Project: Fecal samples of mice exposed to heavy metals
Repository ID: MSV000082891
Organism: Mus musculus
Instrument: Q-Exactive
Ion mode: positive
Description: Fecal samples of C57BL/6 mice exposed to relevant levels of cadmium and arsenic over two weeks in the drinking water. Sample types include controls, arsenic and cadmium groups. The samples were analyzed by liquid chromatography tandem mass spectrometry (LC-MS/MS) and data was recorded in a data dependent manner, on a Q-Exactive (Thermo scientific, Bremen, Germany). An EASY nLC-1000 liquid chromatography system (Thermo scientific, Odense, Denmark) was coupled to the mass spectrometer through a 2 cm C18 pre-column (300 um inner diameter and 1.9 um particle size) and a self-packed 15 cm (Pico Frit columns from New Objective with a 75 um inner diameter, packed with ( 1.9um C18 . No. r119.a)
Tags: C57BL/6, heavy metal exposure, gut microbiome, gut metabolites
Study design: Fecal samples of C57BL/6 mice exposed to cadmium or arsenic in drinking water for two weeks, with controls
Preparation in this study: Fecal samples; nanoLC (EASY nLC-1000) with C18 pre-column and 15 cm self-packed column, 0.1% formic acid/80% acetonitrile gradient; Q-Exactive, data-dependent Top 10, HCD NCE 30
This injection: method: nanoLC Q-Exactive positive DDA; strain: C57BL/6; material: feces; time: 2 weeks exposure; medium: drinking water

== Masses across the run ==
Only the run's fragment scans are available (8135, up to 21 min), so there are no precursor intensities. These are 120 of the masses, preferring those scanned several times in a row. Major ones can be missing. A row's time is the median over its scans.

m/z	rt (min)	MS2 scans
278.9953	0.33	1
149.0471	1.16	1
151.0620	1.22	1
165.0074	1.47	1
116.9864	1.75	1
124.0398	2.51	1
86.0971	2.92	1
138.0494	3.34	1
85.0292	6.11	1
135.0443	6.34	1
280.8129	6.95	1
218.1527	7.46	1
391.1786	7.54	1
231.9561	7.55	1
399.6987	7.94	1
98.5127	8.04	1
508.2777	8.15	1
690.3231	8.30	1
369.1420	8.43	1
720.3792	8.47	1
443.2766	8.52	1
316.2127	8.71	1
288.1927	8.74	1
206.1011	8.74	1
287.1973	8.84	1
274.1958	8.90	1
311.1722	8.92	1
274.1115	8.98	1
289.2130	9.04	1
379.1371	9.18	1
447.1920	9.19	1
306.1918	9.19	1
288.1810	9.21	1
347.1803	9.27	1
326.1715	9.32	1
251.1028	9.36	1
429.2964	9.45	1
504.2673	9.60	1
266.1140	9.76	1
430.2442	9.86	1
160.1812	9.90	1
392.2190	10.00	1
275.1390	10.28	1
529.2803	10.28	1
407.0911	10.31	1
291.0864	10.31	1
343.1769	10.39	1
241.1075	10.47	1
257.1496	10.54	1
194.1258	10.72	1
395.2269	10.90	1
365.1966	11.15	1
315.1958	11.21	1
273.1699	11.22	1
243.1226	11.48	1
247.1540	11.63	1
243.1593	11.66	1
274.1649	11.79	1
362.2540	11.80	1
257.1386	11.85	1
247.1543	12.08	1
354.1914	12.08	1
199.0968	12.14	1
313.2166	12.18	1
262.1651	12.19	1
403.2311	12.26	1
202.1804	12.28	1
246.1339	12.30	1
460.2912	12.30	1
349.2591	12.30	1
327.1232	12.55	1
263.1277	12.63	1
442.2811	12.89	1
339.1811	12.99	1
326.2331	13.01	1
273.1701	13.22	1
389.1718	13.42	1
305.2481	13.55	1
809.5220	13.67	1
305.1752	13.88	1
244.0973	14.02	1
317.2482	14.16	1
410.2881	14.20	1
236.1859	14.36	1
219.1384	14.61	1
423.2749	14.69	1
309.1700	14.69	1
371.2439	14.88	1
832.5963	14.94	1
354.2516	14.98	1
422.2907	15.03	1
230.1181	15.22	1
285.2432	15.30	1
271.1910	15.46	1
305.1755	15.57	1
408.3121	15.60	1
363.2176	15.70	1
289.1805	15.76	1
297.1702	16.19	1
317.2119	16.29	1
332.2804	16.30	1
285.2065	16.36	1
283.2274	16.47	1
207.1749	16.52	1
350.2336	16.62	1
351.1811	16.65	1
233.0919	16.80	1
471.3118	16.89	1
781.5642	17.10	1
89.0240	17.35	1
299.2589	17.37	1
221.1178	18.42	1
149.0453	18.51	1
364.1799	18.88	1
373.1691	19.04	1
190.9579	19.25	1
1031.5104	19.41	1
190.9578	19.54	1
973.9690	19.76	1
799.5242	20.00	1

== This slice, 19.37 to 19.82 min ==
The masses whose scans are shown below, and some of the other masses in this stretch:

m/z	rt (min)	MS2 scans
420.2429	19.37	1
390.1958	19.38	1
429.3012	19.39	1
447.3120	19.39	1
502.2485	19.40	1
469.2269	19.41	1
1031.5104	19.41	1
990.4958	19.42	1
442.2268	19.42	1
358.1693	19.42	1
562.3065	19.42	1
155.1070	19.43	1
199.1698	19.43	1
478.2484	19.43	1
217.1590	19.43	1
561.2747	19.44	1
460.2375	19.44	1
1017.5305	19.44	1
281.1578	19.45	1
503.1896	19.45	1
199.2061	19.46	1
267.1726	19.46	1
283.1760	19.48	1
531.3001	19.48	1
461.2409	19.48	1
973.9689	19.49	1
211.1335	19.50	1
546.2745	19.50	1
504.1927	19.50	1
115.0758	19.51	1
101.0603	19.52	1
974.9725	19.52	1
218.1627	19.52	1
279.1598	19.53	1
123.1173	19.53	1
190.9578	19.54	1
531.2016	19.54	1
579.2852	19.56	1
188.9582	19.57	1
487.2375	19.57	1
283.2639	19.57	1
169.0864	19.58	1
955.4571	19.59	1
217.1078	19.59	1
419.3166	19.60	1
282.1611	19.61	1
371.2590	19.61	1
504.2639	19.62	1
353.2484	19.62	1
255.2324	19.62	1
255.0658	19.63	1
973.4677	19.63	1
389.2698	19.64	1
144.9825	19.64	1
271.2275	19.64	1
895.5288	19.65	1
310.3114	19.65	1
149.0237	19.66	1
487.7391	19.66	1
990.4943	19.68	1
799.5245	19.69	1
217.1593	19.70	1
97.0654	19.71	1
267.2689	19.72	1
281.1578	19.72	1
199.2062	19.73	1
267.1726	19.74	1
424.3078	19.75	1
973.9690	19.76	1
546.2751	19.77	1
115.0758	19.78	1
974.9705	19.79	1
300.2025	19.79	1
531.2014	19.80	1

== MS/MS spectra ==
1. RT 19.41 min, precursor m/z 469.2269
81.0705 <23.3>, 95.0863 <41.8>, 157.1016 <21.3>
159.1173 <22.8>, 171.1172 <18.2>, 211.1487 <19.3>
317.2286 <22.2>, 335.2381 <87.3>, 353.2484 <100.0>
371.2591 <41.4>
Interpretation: Tentative composition C24H37O7S+.
Annotated peaks:
81.0705 C6H9+
95.0863 C7H11+
157.1016 C12H13+
159.1173 C12H15+
171.1172 C13H15+
211.1487 C16H19+
371.2591 C24H35O3+ (loss of H2O4S)
Possible structures for C24H38O8S [M+H-H2O]+ (probability):
CC(CCC(=O)O)C1CCC2C3C(OS(=O)(=O)O)CC4CC(=O)CCC4(C)C3CC(O)C12C, p=0.29
other, p=0.71

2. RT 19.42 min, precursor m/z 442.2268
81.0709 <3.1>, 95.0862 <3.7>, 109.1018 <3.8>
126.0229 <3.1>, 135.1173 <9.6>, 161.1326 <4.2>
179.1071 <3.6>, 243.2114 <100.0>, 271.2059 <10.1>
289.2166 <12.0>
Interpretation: Tentative composition C22H36NO6S+.
Annotated peaks:
135.1173 C10H15+
161.1326 C12H17+
243.2114 C18H27+
271.2059 C19H27O+
289.2166 C19H29O2+

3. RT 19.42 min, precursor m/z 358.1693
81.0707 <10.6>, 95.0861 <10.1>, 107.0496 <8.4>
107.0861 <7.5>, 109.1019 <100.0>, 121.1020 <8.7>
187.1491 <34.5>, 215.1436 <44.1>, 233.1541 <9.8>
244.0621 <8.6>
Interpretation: Tentative composition C17H28NO5S+.
Annotated peaks:
81.0707 C6H9+
95.0861 C7H11+
107.0496 C7H7O+
107.0861 C8H11+
109.1019 C8H13+
121.1020 C9H13+
187.1491 C14H19+
215.1436 C15H19O+
233.1541 C15H21O2+

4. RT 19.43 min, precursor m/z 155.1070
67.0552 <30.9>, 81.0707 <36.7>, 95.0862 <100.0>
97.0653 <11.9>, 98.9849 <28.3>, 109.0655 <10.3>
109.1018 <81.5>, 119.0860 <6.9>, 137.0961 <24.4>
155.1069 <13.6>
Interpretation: Composition C9H15O2+; not identified further.
Annotated peaks:
67.0552 C5H7+ (loss of C4H8O2)
81.0707 C6H9+ (loss of C3H6O2)
95.0862 C7H11+ (loss of C2H4O2)
97.0653 C6H9O+ (loss of C3H6O)
109.0655 C7H9O+ (loss of C2H6O)
109.1018 C8H13+ (loss of CH2O2)
119.0860 C9H11+ (loss of 2 H2O)
137.0961 C9H13O+ (loss of H2O)
155.1069 C9H15O2+ precursor

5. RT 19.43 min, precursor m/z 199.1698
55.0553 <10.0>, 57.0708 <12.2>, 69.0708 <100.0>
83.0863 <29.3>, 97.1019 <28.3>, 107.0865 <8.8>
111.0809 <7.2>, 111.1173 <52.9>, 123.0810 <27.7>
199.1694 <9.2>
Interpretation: C12H23O2+; most likely C12H22O2 as [M+H]+. No structure assigned.
Annotated peaks:
55.0553 C4H7+
57.0708 C4H9+
69.0708 C5H9+
83.0863 C6H11+
97.1019 C7H13+
107.0865 C8H11+
111.0809 C7H11O+ (loss of C5H12O)
111.1173 C8H15+ (loss of C4H8O2)
199.1694 C12H23O2+ precursor

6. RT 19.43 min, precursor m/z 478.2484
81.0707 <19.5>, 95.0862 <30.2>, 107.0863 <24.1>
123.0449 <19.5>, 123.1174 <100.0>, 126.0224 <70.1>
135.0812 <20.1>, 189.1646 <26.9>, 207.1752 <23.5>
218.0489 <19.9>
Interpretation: Tentative composition C22H40NO8S+.
Annotated peaks:
81.0707 C6H9+
95.0862 C7H11+
107.0863 C8H11+
123.0449 C7H7O2+
123.1174 C9H15+
126.0224 C2H8NO3S+
135.0812 C9H11O+
189.1646 C14H21+
207.1752 C14H23O+
218.0489 C8H12NO4S+

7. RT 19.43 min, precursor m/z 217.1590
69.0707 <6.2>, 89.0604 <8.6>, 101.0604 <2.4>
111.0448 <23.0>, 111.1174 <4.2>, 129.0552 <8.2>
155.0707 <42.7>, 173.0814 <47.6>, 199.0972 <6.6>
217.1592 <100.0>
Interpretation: Tentative composition C15H21O+.

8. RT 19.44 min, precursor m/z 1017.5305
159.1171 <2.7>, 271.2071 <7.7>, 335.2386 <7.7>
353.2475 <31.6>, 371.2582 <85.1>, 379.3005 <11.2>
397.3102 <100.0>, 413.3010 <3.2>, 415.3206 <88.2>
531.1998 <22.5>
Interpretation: Tentative composition C50H81O21+.
Annotated peaks:
271.2071 C19H27O+
335.2386 C24H31O+
353.2475 C24H33O2+
371.2582 C24H35O3+
379.3005 C27H39O+
397.3102 C27H41O2+

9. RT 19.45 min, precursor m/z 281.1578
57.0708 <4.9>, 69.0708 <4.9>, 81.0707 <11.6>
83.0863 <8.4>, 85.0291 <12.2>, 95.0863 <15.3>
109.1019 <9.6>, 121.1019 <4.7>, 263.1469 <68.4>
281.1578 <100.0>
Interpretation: Tentative composition C16H25O2S+.
Annotated peaks:
57.0708 C4H9+
69.0708 C5H9+
81.0707 C6H9+
83.0863 C6H11+
85.0291 C4H5O2+
95.0863 C7H11+
109.1019 C8H13+
121.1019 C9H13+
263.1469 C16H23OS+ (loss of H2O)
281.1578 C16H25O2S+ precursor

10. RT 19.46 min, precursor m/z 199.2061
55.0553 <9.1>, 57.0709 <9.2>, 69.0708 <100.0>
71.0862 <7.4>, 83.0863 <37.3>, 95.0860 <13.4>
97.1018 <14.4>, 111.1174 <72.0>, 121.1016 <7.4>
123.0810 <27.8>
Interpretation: C13H27O+; most likely C13H26O as [M+H]+. No structure assigned.
Annotated peaks:
55.0553 C4H7+
57.0709 C4H9+
69.0708 C5H9+
71.0862 C5H11+
83.0863 C6H11+
95.0860 C7H11+
97.1018 C7H13+
111.1174 C8H15+ (loss of C5H12O)

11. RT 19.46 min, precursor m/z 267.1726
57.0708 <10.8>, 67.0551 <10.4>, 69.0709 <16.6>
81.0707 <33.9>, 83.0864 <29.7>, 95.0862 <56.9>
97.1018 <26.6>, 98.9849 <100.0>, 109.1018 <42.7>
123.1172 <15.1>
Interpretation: C12H28O4P+; most likely C12H27O4P as [M+H]+. No structure assigned. Class: Organic phosphoric acids and derivatives.
Annotated peaks:
57.0708 C4H9+
67.0551 C5H7+
69.0709 C5H9+
81.0707 C6H9+
83.0864 C6H11+
95.0862 C7H11+
97.1018 C7H13+
98.9849 H4O4P+
109.1018 C8H13+
123.1172 C9H15+
Possible structures for C12H27O4P [M+H]+ (probability):
Dodecyl dihydrogen phosphate, CCCCCCCCCCCCOP(=O)(O)O, p=0.20
other, p=0.80

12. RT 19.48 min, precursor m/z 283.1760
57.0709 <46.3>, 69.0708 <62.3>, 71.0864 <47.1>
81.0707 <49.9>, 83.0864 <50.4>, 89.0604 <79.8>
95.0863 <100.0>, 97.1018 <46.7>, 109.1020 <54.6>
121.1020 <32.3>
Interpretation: C12H27O7+; most likely C12H26O7 as [M+H]+. No structure assigned.
Annotated peaks:
57.0709 C4H9+
69.0708 C5H9+
71.0864 C5H11+
81.0707 C6H9+
83.0864 C6H11+
89.0604 C4H9O2+
95.0863 C7H11+
97.1018 C7H13+
109.1020 C8H13+
121.1020 C9H13+
Possible structures for C12H26O7 [M+H]+ (probability):
Hexaethylene glycol, OCCOCCOCCOCCOCCOCCO, p=0.29
other, p=0.71

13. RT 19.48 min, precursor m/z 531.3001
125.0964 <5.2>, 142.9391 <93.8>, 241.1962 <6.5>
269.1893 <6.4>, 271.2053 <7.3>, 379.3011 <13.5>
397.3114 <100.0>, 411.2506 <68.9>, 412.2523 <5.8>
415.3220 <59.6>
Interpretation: Tentative composition C27H47O8S+.

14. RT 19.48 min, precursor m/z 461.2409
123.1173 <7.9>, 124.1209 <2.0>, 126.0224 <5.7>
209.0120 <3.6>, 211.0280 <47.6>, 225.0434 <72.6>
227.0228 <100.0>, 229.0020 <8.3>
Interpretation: Tentative composition C22H38NO7S+. The selected precursor is its M+1 isotope peak.

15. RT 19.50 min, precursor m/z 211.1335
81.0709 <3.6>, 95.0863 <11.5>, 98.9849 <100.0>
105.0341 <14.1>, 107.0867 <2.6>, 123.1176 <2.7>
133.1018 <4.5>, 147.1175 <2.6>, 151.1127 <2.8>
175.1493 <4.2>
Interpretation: C12H19O3+; most likely C12H18O3 as [M+H]+. No structure assigned. Much of the strong signal is not assigned to this ion.

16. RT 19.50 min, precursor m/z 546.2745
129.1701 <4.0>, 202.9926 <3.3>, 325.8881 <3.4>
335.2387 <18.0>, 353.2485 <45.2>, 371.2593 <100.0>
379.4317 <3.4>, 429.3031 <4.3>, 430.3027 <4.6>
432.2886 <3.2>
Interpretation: C26H44NO9S+; most likely C26H40O9S as [M+NH4]+. No structure assigned. Class: Steroids and steroid derivatives.
Annotated peaks:
335.2387 C24H31O+
353.2485 C24H33O2+
371.2593 C24H35O3+
430.3027 C23H44NO4S+
Possible structures for C26H40O9S [M+NH4]+ (probability):
CC(=O)OC1CC2C(C(OS(=O)(=O)O)CC3CC(=O)CCC32C)C2CCC(C(C)CCC(=O)O)C12C, p=0.21
CC(=O)OC1CC2CC(=O)CCC2(C)C2CC(OS(=O)(=O)O)C3(C)C(C(C)CCC(=O)O)CCC3C12, p=0.18
other, p=0.61

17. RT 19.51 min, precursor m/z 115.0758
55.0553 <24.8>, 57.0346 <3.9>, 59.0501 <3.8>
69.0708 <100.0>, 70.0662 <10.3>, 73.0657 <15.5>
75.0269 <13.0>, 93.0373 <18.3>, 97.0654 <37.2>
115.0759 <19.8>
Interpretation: Precursor ion composition C6H11O2+; no structure assigned.
Annotated peaks:
55.0553 C4H7+ (loss of C2H4O2)
69.0708 C5H9+ (loss of CH2O2)
73.0657 C4H9O+ (loss of C2H2O)
97.0654 C6H9O+ (loss of H2O)
115.0759 C6H11O2+ precursor

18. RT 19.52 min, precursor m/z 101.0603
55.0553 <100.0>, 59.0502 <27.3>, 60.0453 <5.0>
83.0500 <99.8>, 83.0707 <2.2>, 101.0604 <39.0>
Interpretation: C5H9O2+; most likely C5H8O2 as [M+H]+. No structure assigned. Class: Lactones.
Annotated peaks:
55.0553 C4H7+ (loss of CH2O2)
59.0502 C3H7O+ (loss of C2H2O)
83.0500 C5H7O+ (loss of H2O)
101.0604 C5H9O2+ precursor
Possible structures for C5H8O2 [M+H]+ (probability):
Gamma-Valerolactone, CC1CCC(=O)O1, p=0.27
4-ethyloxetan-2-one, CCC1CC(=O)O1, p=0.04
5-valerolactone, O=C1CCCCO1, p=0.04
pent-2-enoic acid, CCC=CC(=O)O, p=0.04
other, p=0.61

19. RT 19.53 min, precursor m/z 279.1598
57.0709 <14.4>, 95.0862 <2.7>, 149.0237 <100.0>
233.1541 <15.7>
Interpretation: [M+H]+ of C16H22O4; a weak lead is Dibutyl phthalate, CCCCOC(=O)c1ccccc1C(=O)OCCCC or something close to it. Class: Benzene and substituted derivatives.
Annotated peaks:
57.0709 C4H9+
149.0237 C8H5O3+
233.1541 C15H21O2+ (loss of CH2O2)

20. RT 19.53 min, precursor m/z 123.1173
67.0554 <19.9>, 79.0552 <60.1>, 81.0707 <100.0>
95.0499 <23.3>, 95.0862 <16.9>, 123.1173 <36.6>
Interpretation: Composition C9H15+; not identified further.
Annotated peaks:
67.0554 C5H7+ (loss of C4H8)
79.0552 C6H7+ (loss of C3H8)
81.0707 C6H9+ (loss of C3H6)
95.0862 C7H11+ (loss of C2H4)
123.1173 C9H15+ precursor

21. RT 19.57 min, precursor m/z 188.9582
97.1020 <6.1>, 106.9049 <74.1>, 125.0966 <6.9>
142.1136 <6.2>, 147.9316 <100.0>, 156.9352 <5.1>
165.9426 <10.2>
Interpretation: Reads as inorganic or metal-containing ion.

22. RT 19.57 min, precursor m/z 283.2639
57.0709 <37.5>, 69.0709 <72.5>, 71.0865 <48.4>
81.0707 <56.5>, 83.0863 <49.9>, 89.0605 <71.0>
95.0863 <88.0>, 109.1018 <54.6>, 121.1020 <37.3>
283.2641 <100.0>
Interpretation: C18H35O2+; most likely C18H34O2 as [M+H]+. No structure assigned.
Annotated peaks:
57.0709 C4H9+
69.0709 C5H9+
71.0865 C5H11+
81.0707 C6H9+
83.0863 C6H11+
95.0863 C7H11+
109.1018 C8H13+
121.1020 C9H13+
283.2641 C18H35O2+ precursor

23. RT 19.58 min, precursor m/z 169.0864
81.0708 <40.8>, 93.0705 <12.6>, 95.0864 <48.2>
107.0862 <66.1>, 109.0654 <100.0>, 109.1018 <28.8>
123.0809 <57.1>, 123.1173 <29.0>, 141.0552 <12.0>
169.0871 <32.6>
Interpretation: C9H13O3+; most likely C9H12O3 as [M+H]+. No structure assigned.
Annotated peaks:
81.0708 C6H9+ (loss of C3H4O3)
93.0705 C7H9+ (loss of C2H4O3)
95.0864 C7H11+ (loss of C2H2O3)
107.0862 C8H11+ (loss of CH2O3)
109.0654 C7H9O+ (loss of C2H4O2)
123.0809 C8H11O+ (loss of CH2O2)
141.0552 C7H9O3+ (loss of C2H4)
169.0871 C9H13O3+ precursor

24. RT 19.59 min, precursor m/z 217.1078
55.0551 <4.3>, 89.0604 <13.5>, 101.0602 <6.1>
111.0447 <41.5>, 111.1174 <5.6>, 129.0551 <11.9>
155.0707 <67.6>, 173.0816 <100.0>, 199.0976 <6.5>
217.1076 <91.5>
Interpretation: Tentatively Lactone G (AA-DEG), O=C1CCCCC(=O)OCCOCCO1 (C10H16O5, [M+H]+). This scan alone may not settle the call.
Annotated peaks:
55.0551 C4H7+
89.0604 C4H9O2+
101.0602 C5H9O2+
111.0447 C6H7O2+
111.1174 C8H15+
129.0551 C6H9O3+ (loss of C4H8O2)
155.0707 C8H11O3+ (loss of C2H6O2)
173.0816 C8H13O4+ (loss of C2H4O)
199.0976 C10H15O4+ (loss of H2O)
217.1076 C10H17O5+ precursor
Possible structures for C10H16O5 [M+H]+ (probability):
Lactone G (AA-DEG), O=C1CCCCC(=O)OCCOCCO1, p=0.55
other, p=0.45

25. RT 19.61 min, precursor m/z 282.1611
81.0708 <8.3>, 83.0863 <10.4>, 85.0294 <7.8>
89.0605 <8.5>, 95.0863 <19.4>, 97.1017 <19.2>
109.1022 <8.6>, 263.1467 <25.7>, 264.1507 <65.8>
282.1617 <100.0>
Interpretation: Neutral losses: H2O to 264.1507. Fragments with one fitting formula: 109.1022 C8H13+, 97.1017 C7H13+, 95.0863 C7H11+, 83.0863 C6H11+, 81.0708 C6H9+.

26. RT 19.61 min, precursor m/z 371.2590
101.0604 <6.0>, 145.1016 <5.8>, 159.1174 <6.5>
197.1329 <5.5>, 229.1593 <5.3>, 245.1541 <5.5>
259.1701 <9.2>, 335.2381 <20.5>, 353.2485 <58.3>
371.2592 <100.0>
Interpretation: Composition C24H35O3+; not identified further. Class: Steroids and steroid derivatives. May be an in-source fragment.
Annotated peaks:
101.0604 C5H9O2+
145.1016 C11H13+
159.1174 C12H15+
197.1329 C15H17+
229.1593 C16H21O+
245.1541 C16H21O2+
259.1701 C17H23O2+
335.2381 C24H31O+ (loss of 2 H2O)
353.2485 C24H33O2+ (loss of H2O)
371.2592 C24H35O3+ precursor

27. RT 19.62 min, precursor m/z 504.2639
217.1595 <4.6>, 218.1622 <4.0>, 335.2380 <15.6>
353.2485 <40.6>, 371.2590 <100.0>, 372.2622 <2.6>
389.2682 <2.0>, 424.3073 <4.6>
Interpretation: Tentative composition C24H42NO8S+.

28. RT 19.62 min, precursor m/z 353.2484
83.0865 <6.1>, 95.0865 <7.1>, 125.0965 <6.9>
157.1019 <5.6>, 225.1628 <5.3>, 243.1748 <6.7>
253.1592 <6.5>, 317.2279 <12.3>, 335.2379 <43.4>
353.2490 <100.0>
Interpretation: Composition C24H33O2+; not identified further. May be an in-source fragment.
Annotated peaks:
83.0865 C6H11+
95.0865 C7H11+
125.0965 C8H13O+
157.1019 C12H13+
243.1748 C17H23O+
253.1592 C18H21O+
317.2279 C24H29+ (loss of 2 H2O)
335.2379 C24H31O+ (loss of H2O)
353.2490 C24H33O2+ precursor

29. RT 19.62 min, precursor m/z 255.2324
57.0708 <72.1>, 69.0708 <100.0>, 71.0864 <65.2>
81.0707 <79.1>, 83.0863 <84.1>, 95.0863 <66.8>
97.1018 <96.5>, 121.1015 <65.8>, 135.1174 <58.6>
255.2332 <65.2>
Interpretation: Composition C16H31O2+; not identified further. Class: Fatty Acyls.
Annotated peaks:
57.0708 C4H9+
69.0708 C5H9+
71.0864 C5H11+
81.0707 C6H9+
83.0863 C6H11+
95.0863 C7H11+
97.1018 C7H13+
121.1015 C9H13+
135.1174 C10H15+
255.2332 C16H31O2+ precursor

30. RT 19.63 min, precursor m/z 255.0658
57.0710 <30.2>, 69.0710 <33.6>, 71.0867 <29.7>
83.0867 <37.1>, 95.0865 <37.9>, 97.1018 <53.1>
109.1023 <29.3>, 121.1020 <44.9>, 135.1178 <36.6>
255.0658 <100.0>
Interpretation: Fragments with one fitting formula: 95.0865 C7H11+, 83.0867 C6H11+, 71.0867 C5H11+, 69.0710 C5H9+, 57.0710 C4H9+.

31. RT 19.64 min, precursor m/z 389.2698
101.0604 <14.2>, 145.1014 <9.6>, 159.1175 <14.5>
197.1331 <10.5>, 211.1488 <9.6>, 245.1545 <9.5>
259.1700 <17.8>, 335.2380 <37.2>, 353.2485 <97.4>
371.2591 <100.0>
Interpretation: Composition C24H37O4+; not identified further. Class: Steroids and steroid derivatives.
Annotated peaks:
101.0604 C5H9O2+
145.1014 C11H13+
159.1175 C12H15+
197.1331 C15H17+
211.1488 C16H19+
245.1545 C16H21O2+
259.1700 C17H23O2+
335.2380 C24H31O+ (loss of 3 H2O)
353.2485 C24H33O2+ (loss of 2 H2O)
371.2591 C24H35O3+ (loss of H2O)

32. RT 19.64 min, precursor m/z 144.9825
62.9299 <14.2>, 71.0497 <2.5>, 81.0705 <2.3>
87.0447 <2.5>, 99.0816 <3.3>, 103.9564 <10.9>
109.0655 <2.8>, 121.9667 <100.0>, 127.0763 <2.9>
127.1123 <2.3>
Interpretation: Reads as inorganic or metal-containing ion. This scan alone may not settle the call.

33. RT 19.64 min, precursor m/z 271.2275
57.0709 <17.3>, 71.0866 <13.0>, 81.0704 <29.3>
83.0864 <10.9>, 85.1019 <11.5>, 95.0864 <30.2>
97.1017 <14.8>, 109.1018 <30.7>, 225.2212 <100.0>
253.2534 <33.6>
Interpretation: C16H31O3+; most likely C16H30O3 as [M+H]+. No structure assigned. Class: Fatty Acyls.
Annotated peaks:
57.0709 C4H9+
71.0866 C5H11+
81.0704 C6H9+
83.0864 C6H11+
85.1019 C6H13+
95.0864 C7H11+
97.1017 C7H13+
109.1018 C8H13+
Possible structures for C16H30O3 [M+H]+ (probability):
5-Oxohexadecanoic acid, CCCCCCCCCCCC(=O)CCCC(=O)O, p=0.32
other, p=0.68

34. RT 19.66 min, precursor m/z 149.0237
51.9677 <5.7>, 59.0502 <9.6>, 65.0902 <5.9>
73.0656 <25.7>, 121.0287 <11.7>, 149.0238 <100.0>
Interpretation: Tentative composition C8H5O3+.

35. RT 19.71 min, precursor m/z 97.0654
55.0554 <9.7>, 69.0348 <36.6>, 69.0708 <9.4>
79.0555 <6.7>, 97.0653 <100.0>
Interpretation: Composition C6H9O+; not identified further. May be an in-source fragment.
Annotated peaks:
55.0554 C4H7+ (loss of C2H2O)
69.0348 C4H5O+ (loss of C2H4)
69.0708 C5H9+ (loss of CO)
79.0555 C6H7+ (loss of H2O)
97.0653 C6H9O+ precursor

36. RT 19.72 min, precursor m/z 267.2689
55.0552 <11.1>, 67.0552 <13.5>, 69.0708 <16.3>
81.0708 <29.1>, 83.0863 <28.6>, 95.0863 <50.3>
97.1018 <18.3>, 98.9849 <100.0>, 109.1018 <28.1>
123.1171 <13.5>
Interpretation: C18H35O+; most likely C18H34O as [M+H]+. No structure assigned. Class: Fatty Acyls.
Annotated peaks:
55.0552 C4H7+
67.0552 C5H7+
69.0708 C5H9+
81.0708 C6H9+
83.0863 C6H11+
95.0863 C7H11+
97.1018 C7H13+
109.1018 C8H13+
123.1171 C9H15+

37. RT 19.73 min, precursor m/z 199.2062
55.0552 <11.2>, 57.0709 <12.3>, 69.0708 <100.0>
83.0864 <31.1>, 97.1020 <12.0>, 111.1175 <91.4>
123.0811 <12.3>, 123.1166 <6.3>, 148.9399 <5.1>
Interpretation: C13H27O+; most likely C13H26O as [M+H]+. No structure assigned.
Annotated peaks:
55.0552 C4H7+
57.0709 C4H9+
69.0708 C5H9+
83.0864 C6H11+
97.1020 C7H13+
111.1175 C8H15+ (loss of C5H12O)

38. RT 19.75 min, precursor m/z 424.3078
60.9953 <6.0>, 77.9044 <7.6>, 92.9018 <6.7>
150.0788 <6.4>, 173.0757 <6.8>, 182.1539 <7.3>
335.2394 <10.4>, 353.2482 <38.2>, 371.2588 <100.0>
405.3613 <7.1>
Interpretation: C24H42NO5+; most likely C24H38O5 as [M+NH4]+. No structure assigned. Class: Steroids and steroid derivatives.
Annotated peaks:
182.1539 C11H20NO+
335.2394 C24H31O+
353.2482 C24H33O2+
371.2588 C24H35O3+ (loss of 2 H2O + NH3)

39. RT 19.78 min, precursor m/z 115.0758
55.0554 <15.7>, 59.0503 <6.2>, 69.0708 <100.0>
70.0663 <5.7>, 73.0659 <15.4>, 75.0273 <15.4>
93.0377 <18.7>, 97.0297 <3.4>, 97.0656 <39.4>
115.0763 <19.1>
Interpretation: C6H11O2+; most likely C6H10O2 as [M+H]+. No structure assigned. This scan alone may not settle the call.
Annotated peaks:
55.0554 C4H7+ (loss of C2H4O2)
59.0503 C3H7O+ (loss of C3H4O)
69.0708 C5H9+ (loss of CH2O2)
73.0659 C4H9O+ (loss of C2H2O)
97.0656 C6H9O+ (loss of H2O)
115.0763 C6H11O2+ precursor
Possible structures for C6H10O2 [M+H]+ (probability):
hex-4-enoic acid, CC=CCCC(=O)O, p=0.06
4-methyl-4-pentenoic acid, C=C(C)CCC(=O)O, p=0.05
Hexane-2,5-dione, CC(=O)CCC(C)=O, p=0.04
other, p=0.85

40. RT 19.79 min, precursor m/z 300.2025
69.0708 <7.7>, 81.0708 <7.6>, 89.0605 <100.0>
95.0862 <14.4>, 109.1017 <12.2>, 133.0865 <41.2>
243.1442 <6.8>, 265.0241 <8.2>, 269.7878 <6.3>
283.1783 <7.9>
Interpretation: Likely Hexaethylene glycol, OCCOCCOCCOCCOCCOCCO (C12H26O7, [M+NH4]+). Class: Organooxygen compounds.
Annotated peaks:
69.0708 C5H9+
81.0708 C6H9+
89.0605 C4H9O2+ (piece *CCOCCO)
95.0862 C7H11+
109.1017 C8H13+
133.0865 C6H13O3+ (piece *CCOCCOCCO)
Possible structures for C12H26O7 [M+NH4]+ (probability):
Hexaethylene glycol, OCCOCCOCCOCCOCCOCCO, p=0.87
other, p=0.13

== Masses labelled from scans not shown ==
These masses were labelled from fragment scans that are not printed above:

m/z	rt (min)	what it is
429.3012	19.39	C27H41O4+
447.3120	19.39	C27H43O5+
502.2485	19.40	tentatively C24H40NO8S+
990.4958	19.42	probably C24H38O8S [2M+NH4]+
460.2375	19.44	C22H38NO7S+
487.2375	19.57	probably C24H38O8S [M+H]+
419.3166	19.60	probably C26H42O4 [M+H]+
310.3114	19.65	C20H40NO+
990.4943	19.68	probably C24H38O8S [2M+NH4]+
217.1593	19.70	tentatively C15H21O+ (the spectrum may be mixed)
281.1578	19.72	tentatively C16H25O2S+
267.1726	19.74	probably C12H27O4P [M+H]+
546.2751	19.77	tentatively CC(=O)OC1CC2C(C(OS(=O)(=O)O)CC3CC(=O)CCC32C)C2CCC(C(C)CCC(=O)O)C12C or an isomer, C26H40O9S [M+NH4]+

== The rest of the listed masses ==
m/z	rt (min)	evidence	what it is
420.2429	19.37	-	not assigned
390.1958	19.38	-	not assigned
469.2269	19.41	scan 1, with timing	probably [M+H-H2O]+ of the molecule that gives 990.4958 (C24H38O8S)
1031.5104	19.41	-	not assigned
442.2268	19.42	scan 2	tentatively C22H36NO6S+
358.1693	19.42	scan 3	tentatively C17H28NO5S+
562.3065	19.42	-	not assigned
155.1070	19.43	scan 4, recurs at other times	C9H15O2+ (perhaps background, or a peak's tail)
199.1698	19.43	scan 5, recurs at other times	probably C12H22O2 [M+H]+ (perhaps background, or a peak's tail)
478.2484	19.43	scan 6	tentatively C22H40NO8S+
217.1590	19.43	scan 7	tentatively C15H21O+
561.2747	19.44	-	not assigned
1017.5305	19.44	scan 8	tentatively C50H81O21+
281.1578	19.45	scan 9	tentatively C16H25O2S+
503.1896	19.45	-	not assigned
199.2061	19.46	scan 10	probably C13H26O [M+H]+
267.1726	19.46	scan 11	probably C12H27O4P [M+H]+
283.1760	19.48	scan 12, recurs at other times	probably C12H26O7 [M+H]+ (perhaps background, or a peak's tail)
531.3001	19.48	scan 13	tentatively C27H47O8S+
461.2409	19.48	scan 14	perhaps an isotope peak of C22H38NO7S+
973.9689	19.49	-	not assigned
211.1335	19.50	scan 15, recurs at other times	probably C12H18O3 [M+H]+ (the spectrum may be mixed) (perhaps background, or a peak's tail)
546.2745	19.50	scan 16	probably C26H40O9S [M+NH4]+
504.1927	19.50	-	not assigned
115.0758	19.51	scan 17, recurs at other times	C6H11O2+ (perhaps background, or a peak's tail)
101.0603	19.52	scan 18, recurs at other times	probably C5H8O2 [M+H]+ (perhaps background, or a peak's tail)
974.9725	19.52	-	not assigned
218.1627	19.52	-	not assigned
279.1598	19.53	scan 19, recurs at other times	tentatively Dibutyl phthalate or an isomer, C16H22O4 [M+H]+, usually a lab contaminant (perhaps background, or a peak's tail)
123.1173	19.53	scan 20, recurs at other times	C9H15+ (perhaps background, or a peak's tail)
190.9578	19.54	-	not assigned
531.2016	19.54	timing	probably [M+2Na-H]+ of the molecule that gives 487.2375 (C24H38O8S)
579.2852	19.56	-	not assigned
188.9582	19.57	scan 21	probably an inorganic or metal-containing ion
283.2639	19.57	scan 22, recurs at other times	probably C18H34O2 [M+H]+ (perhaps background, or a peak's tail)
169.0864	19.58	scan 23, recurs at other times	probably C9H12O3 [M+H]+ (perhaps background, or a peak's tail)
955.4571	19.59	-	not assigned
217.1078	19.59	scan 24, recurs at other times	tentatively Lactone G (AA-DEG), C10H16O5 [M+H]+, usually a lab contaminant (perhaps background, or a peak's tail)
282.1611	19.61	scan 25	not assigned
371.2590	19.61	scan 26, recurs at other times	C24H35O3+ (perhaps background, or a peak's tail)
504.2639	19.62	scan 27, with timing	probably [M+NH4]+ of the molecule that gives 487.2375 (C24H38O8S)
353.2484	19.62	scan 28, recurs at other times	C24H33O2+ (perhaps background, or a peak's tail)
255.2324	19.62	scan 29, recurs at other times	C16H31O2+ (perhaps background, or a peak's tail)
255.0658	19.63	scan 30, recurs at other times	not assigned (perhaps background, or a peak's tail)
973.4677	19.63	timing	probably [2M+H]+ of the molecule that gives 487.2375 (C24H38O8S)
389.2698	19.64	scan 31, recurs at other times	C24H37O4+ (perhaps background, or a peak's tail)
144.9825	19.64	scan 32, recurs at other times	probably an inorganic or metal-containing ion (perhaps background, or a peak's tail)
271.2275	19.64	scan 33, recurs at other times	probably C16H30O3 [M+H]+ (perhaps background, or a peak's tail)
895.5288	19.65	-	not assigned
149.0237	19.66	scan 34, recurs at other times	tentatively C8H5O3+ (perhaps background, or a peak's tail)
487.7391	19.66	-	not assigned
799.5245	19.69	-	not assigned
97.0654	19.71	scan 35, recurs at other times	probably C6H9O+ (perhaps background, or a peak's tail)
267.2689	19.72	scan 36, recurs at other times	probably C18H34O [M+H]+ (perhaps background, or a peak's tail)
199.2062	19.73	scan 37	probably C13H26O [M+H]+
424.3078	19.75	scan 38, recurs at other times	probably C24H38O5 [M+NH4]+ (perhaps background, or a peak's tail)
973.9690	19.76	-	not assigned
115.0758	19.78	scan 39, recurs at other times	probably C6H10O2 [M+H]+ (perhaps background, or a peak's tail)
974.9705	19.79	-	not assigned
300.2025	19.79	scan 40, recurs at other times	likely Hexaethylene glycol, C12H26O7 [M+NH4]+, usually a lab contaminant (perhaps background, or a peak's tail)
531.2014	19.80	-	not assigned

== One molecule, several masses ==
- At 19.42 min, 2 masses probably come from one molecule, C24H38O8S: 990.4958 [2M+NH4]+ and 469.2269 [M+H-H2O]+.
- At 19.57 min, 4 masses probably come from one molecule, C24H38O8S: 487.2375 [M+H]+, 504.2639 [M+NH4]+, 531.2016 [M+2Na-H]+ and 973.4677 [2M+H]+.